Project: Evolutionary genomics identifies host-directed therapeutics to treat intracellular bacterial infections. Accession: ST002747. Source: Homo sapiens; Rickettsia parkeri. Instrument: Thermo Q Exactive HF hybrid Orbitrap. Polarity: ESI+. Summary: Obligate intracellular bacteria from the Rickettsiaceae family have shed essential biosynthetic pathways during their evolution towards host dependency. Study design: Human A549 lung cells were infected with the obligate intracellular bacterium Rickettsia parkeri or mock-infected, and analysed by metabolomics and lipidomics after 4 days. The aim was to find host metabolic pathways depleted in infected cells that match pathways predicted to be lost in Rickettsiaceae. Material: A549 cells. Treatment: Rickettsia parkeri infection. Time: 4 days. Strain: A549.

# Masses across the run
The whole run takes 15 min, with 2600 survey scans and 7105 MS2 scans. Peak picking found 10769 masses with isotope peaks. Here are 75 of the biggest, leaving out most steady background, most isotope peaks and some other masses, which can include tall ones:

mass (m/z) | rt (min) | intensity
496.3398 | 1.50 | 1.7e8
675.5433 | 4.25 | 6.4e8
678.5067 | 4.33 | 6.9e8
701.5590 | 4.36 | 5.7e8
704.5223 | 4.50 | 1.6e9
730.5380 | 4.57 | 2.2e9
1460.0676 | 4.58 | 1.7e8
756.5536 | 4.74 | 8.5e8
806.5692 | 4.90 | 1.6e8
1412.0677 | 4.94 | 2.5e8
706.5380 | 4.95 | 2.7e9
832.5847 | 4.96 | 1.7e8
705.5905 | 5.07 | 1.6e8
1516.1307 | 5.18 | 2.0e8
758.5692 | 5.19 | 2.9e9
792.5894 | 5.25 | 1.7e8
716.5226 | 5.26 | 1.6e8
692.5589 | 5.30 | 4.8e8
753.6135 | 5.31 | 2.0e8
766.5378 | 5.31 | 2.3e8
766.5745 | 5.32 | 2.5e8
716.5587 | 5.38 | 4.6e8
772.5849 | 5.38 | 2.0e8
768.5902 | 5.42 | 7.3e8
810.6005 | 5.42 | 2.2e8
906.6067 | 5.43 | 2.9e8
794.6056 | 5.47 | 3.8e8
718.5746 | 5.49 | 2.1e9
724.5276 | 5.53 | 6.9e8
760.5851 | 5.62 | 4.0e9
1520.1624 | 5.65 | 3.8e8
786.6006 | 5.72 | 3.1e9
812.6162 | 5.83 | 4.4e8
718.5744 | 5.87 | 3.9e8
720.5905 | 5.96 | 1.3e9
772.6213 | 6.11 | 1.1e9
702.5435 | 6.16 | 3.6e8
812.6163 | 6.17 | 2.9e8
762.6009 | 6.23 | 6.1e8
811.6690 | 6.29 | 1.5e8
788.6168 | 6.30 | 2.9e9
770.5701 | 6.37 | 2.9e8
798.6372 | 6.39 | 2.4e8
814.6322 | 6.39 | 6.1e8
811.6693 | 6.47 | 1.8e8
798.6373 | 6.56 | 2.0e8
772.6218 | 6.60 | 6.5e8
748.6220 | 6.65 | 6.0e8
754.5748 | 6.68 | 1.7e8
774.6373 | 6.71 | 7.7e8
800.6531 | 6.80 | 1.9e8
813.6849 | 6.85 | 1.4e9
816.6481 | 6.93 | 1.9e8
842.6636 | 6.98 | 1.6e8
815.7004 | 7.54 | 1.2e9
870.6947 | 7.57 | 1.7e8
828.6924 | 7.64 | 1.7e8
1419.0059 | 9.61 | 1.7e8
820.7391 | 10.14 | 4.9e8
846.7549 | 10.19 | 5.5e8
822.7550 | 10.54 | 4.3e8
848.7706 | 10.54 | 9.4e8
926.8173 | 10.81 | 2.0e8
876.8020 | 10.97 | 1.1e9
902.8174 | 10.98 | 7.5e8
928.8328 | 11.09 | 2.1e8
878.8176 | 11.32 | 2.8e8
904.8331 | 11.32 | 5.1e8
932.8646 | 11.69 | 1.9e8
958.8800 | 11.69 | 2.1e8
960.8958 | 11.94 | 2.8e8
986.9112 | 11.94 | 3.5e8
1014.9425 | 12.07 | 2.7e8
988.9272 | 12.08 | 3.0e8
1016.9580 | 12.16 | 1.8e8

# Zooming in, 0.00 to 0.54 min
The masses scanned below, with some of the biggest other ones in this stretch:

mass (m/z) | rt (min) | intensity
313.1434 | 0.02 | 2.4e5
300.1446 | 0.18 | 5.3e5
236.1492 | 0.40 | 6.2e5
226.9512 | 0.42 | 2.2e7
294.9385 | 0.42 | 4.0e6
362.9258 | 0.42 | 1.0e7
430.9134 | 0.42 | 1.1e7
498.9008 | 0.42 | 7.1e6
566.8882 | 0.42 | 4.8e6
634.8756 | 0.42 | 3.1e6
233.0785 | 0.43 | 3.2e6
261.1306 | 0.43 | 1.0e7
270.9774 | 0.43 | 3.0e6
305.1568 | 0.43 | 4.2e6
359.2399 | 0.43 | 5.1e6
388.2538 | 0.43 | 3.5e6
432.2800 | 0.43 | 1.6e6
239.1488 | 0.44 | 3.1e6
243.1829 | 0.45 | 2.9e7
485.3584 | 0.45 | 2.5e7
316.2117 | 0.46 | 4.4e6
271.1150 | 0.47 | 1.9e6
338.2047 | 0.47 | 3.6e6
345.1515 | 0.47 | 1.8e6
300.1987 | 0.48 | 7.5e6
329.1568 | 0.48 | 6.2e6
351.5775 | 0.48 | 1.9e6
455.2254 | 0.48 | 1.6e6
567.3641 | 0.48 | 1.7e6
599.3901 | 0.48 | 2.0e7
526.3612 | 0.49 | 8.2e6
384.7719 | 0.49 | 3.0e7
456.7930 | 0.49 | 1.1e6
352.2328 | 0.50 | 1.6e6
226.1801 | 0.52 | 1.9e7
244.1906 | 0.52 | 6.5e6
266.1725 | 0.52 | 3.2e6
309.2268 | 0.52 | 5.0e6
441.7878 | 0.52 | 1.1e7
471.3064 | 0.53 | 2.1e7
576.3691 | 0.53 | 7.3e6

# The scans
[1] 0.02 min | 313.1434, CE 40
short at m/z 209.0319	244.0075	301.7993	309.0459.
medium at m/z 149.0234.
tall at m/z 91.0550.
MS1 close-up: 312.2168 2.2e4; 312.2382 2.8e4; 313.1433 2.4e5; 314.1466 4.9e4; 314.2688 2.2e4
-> [M+H]+ of C19H20O4; probably Benzyl butyl phthalate, CCCCOC(=O)c1ccccc1C(=O)OCc1ccccc1 or a near isomer. Confidence 0.84. Likely class: Benzene and substituted derivatives. A better scan would help confirm this.
Peak formulas, by exact mass:
  149.0234 = C8H5O3+ loss of C11H16O
  91.0550 = C7H7+

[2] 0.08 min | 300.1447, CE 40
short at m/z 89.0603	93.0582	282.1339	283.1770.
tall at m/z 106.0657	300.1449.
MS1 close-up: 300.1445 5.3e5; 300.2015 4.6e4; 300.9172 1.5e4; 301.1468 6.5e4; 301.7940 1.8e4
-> Formula candidates: C14H22NO6+ 0.90. The first would be C14H21NO6 as [M+H]+. Under C14H22NO6+: assigned ions: 106.0657 C7H8N+, 89.0603 C4H9O2+.

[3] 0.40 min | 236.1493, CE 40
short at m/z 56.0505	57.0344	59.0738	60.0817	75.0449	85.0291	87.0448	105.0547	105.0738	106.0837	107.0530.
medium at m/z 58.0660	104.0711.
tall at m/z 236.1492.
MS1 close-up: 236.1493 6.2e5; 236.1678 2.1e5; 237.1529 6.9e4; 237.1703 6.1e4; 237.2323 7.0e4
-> Fragments with one fitting formula: 104.0711 C4H10NO2+, 87.0448 C4H7O2+, 75.0449 C3H7O2+.

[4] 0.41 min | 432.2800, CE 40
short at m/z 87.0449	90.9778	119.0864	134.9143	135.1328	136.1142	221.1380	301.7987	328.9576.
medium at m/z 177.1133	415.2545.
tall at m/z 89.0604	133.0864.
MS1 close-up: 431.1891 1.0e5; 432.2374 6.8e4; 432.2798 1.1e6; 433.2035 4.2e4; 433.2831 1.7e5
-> Likely Nonaethylene glycol, OCCOCCOCCOCCOCCOCCOCCOCCOCCO (C18H38O10, [M+NH4]+). Confidence 0.86. Likely class: Organooxygen compounds.
Peak formulas, by exact mass:
  177.1133 = C8H17O4+ (*CCOCCOCCOCCO)
  133.0864 = C6H13O3+ (*CCOCCOCCO)
  119.0864 = C9H11+
  89.0604 = C4H9O2+ (*CCOCCO)
  87.0449 = C4H7O2+
Structure candidates for C18H38O10 [M+NH4]+, most likely first:
  86% Nonaethylene glycol, OCCOCCOCCOCCOCCOCCOCCOCCOCCO
  14% none of these

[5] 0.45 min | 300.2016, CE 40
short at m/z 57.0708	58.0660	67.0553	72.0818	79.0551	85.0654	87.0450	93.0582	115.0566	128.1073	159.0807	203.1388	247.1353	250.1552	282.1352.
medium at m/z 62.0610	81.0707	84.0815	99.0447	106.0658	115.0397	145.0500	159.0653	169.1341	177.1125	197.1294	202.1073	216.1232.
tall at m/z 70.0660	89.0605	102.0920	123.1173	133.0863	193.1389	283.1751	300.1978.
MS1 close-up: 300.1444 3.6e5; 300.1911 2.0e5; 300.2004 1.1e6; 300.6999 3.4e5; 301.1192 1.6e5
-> Fragments with one fitting formula: 123.1173 C9H15+, 102.0920 C5H12NO+, 99.0447 C5H7O2+, 89.0605 C4H9O2+, 85.0654 C5H9O+, 84.0815 C5H10N+, 81.0707 C6H9+, 70.0660 C4H8N+, 58.0660 C3H8N+. Often a marker: 89.0605 (polyethylene glycol unit), 84.0815 (lysine or pipecolate immonium), 70.0660 (proline immonium); isomers are possible. The spectrum may be mixed.

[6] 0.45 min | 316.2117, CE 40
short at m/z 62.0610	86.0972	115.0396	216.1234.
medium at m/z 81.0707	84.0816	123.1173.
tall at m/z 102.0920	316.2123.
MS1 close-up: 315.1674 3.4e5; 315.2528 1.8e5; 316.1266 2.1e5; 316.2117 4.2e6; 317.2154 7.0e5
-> Likely formula C16H29NO5 ([M+H]+, ion C16H30NO5+). Confidence 0.88.
Peak formulas, by exact mass:
  316.2123 = precursor
  123.1173 = C9H15+ loss of C7H15NO5
  115.0396 = C5H7O3+
  102.0920 = C5H12NO+
  86.0972 = C5H12N+
  84.0816 = C5H10N+
  81.0707 = C6H9+
  62.0610 = C2H8NO+
Structure candidates for C16H29NO5 [M+H]+, most likely first:
  11% COC(=O)CCC(=O)OCCN1C(C)(C)CC(O)CC1(C)C
  3% CC1(C)CC(OC(=O)CCCC(=O)O)CC(C)(C)N1CCO (in silico)
  3% COC(=O)CCC(=O)OC1CC(C)(C)N(CCO)C(C)(C)C1 (in silico)
  83% none of these

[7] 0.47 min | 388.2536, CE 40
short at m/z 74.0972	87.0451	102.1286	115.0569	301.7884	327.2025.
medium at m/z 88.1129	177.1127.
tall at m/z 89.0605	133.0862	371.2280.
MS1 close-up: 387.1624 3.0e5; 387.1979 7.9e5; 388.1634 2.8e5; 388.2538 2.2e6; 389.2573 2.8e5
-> Likely Octaethylene glycol, OCCOCCOCCOCCOCCOCCOCCOCCO (C16H34O9, [M+NH4]+). Confidence 0.90. Likely class: Organooxygen compounds.
Peak formulas, by exact mass:
  327.2025 = C14H31O8+ (*OCCOCCOCCOCCOCCOCCOCCO)
  177.1127 = C8H17O4+ (*CCOCCOCCOCCO)
  133.0862 = C6H13O3+ (*CCOCCOCCO)
  89.0605 = C4H9O2+ (*CCOCCO)
  87.0451 = C4H7O2+
Structure candidates for C16H34O9 [M+NH4]+, most likely first:
  90% Octaethylene glycol, OCCOCCOCCOCCOCCOCCOCCOCCO
  10% none of these

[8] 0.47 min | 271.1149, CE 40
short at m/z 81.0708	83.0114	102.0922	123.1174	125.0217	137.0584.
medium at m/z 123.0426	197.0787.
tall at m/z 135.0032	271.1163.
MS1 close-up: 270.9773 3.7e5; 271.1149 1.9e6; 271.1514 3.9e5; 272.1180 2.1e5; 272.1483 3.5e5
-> Best ion formula, uncertain: C11H20NaO6+. This spectrum alone may not be enough to confirm it.

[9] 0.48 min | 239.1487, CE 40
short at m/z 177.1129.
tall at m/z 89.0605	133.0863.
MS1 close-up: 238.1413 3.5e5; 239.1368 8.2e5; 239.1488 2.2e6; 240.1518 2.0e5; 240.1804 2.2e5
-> Likely pentaethylene glycol, OCCOCCOCCOCCOCCO (C10H22O6, [M+H]+). Confidence 0.89.
Peak formulas, by exact mass:
  177.1129 = C8H17O4+ (*CCOCCOCCOCCO)
  133.0863 = C6H13O3+ (*CCOCCOCCO)
  89.0605 = C4H9O2+ (*CCOCCO)
Structure candidates for C10H22O6 [M+H]+, most likely first:
  89% pentaethylene glycol, OCCOCCOCCOCCOCCO
  11% none of these

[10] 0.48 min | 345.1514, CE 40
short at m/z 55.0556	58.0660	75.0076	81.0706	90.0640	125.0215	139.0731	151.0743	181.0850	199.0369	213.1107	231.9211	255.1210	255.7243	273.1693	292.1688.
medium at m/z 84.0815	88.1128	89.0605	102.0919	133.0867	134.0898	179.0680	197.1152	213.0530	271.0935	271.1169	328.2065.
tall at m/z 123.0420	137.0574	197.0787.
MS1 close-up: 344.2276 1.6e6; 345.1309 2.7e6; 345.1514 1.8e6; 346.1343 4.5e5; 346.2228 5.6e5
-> Fragments with one fitting formula: 133.0867 C6H13O3+, 102.0919 C5H12NO+, 89.0605 C4H9O2+, 88.1128 C5H14N+, 84.0815 C5H10N+, 81.0706 C6H9+, 75.0076 C2H3O3+, 58.0660 C3H8N+. Often a marker: 89.0605 (polyethylene glycol unit); isomers are possible. The spectrum may be mixed.

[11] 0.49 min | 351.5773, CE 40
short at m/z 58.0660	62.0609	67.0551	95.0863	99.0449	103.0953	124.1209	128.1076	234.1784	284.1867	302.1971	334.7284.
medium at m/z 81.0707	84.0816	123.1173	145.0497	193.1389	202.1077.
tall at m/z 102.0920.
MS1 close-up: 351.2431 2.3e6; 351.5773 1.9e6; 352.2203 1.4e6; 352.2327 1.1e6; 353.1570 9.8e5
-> Fragments with one fitting formula: 123.1173 C9H15+, 102.0920 C5H12NO+, 99.0449 C5H7O2+, 95.0863 C7H11+, 84.0816 C5H10N+, 81.0707 C6H9+, 67.0551 C5H7+, 62.0609 C2H8NO+. Often a marker: 84.0816 (lysine or pipecolate immonium); isomers are possible. The spectrum may be mixed.

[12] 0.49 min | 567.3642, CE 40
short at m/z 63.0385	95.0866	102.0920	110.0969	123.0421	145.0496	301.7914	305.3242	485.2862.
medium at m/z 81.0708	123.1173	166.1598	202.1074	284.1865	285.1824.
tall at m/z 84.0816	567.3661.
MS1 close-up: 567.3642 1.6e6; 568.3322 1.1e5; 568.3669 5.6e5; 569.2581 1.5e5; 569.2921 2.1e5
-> Fragments with one fitting formula: 166.1598 C11H20N+, 123.1173 C9H15+, 110.0969 C7H12N+, 102.0920 C5H12NO+, 95.0866 C7H11+, 84.0816 C5H10N+, 81.0708 C6H9+. Often a marker: 84.0816 (lysine or pipecolate immonium); isomers are possible.

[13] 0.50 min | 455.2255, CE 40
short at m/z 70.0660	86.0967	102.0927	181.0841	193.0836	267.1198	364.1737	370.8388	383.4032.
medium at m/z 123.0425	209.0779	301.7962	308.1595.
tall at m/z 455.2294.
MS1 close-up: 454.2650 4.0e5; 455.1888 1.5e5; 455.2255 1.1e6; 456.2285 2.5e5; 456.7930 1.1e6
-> Fragments with one fitting formula: 86.0967 C5H12N+, 70.0660 C4H8N+. Often a marker: 86.0967 (leucine or isoleucine immonium), 70.0660 (proline immonium); isomers are possible.

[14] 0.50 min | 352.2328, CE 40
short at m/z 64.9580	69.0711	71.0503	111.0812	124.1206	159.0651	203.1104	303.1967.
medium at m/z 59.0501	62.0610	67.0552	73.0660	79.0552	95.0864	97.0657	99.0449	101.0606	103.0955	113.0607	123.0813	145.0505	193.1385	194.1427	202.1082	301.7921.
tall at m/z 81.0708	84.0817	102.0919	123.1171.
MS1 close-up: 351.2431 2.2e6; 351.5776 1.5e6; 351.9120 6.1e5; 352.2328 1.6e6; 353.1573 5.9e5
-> Ion formula C16H34NO7+; adduct and structure open. A better scan would help confirm this. Confidence 0.96. The spectrum may be mixed.
Peak formulas, by exact mass:
  145.0505 = C6H9O4+
  123.1171 = C9H15+
  123.0813 = C8H11O+
  113.0607 = C6H9O2+
  111.0812 = C7H11O+
  101.0606 = C5H9O2+
  99.0449 = C5H7O2+
  97.0657 = C6H9O+
  95.0864 = C7H11+
  81.0708 = C6H9+
  79.0552 = C6H7+
  73.0660 = C4H9O+
  71.0503 = C4H7O+
  69.0711 = C5H9+
  67.0552 = C5H7+
  59.0501 = C3H7O+

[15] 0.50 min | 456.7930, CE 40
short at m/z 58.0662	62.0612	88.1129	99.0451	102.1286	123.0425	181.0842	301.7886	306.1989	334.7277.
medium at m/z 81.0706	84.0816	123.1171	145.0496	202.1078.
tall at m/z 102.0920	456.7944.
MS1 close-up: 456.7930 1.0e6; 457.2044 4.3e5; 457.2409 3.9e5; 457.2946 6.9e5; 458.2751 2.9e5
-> Fragments with one fitting formula: 123.1171 C9H15+, 102.0920 C5H12NO+, 99.0451 C5H7O2+, 88.1129 C5H14N+, 84.0816 C5H10N+, 81.0706 C6H9+. Often a marker: 84.0816 (lysine or pipecolate immonium); isomers are possible. The spectrum may be mixed.

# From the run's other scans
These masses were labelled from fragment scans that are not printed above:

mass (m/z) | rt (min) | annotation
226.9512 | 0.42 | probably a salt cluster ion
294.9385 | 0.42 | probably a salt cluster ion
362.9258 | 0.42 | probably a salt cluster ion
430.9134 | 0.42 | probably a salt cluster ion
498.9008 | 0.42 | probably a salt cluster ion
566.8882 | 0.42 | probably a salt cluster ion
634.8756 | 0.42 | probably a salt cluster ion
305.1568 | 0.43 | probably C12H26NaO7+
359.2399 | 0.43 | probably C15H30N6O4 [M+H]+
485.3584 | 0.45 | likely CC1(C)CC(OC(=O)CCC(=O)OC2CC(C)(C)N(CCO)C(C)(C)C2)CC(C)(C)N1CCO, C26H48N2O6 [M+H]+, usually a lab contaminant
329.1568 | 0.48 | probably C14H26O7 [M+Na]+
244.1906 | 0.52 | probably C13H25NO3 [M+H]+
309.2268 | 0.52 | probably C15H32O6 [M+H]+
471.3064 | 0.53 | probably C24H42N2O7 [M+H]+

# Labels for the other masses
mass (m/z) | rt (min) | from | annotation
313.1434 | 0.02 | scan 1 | likely Benzyl butyl phthalate or an isomer, C19H20O4 [M+H]+, usually a lab contaminant
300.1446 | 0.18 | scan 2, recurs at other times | unassigned (perhaps background, or a peak's tail)
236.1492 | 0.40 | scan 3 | unassigned
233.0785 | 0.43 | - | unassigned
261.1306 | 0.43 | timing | probably [M+Na]+ of the molecule that gives 239.1488 (likely pentaethylene glycol), usually a lab contaminant
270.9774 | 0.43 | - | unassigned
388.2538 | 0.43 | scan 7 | likely Octaethylene glycol, C16H34O9 [M+NH4]+, usually a lab contaminant
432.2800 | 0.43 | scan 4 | likely Nonaethylene glycol, C18H38O10 [M+NH4]+, usually a lab contaminant
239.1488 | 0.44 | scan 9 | likely pentaethylene glycol, C10H22O6 [M+H]+, usually a lab contaminant
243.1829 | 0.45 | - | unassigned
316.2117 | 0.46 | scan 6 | probably C16H29NO5 [M+H]+
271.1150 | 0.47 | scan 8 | tentatively C11H20NaO6+
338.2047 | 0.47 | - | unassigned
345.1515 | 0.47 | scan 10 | unassigned
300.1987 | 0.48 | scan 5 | unassigned
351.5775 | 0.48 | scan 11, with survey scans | probably an isotope peak of 351.2430
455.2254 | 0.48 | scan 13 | unassigned
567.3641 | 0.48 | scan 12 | unassigned
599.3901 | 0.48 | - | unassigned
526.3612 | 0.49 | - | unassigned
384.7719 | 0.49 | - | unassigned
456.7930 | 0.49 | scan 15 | unassigned
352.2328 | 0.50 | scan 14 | probably C16H34NO7+ (the spectrum may be mixed)
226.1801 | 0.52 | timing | probably [M+H-H2O]+ of the molecule that gives 244.1906 (C13H25NO3)
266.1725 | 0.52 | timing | probably [M+Na]+ of the molecule that gives 244.1906 (C13H25NO3)
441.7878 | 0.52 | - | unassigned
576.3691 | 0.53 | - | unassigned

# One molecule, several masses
- At 0.44 min, 2 masses probably come from one molecule, likely pentaethylene glycol (C10H22O6), usually a lab contaminant: 239.1488 [M+H]+ and 261.1306 [M+Na]+.
- At 0.52 min, 3 masses probably come from one molecule, C13H25NO3: 244.1906 [M+H]+, 266.1725 [M+Na]+ and 226.1801 [M+H-H2O]+.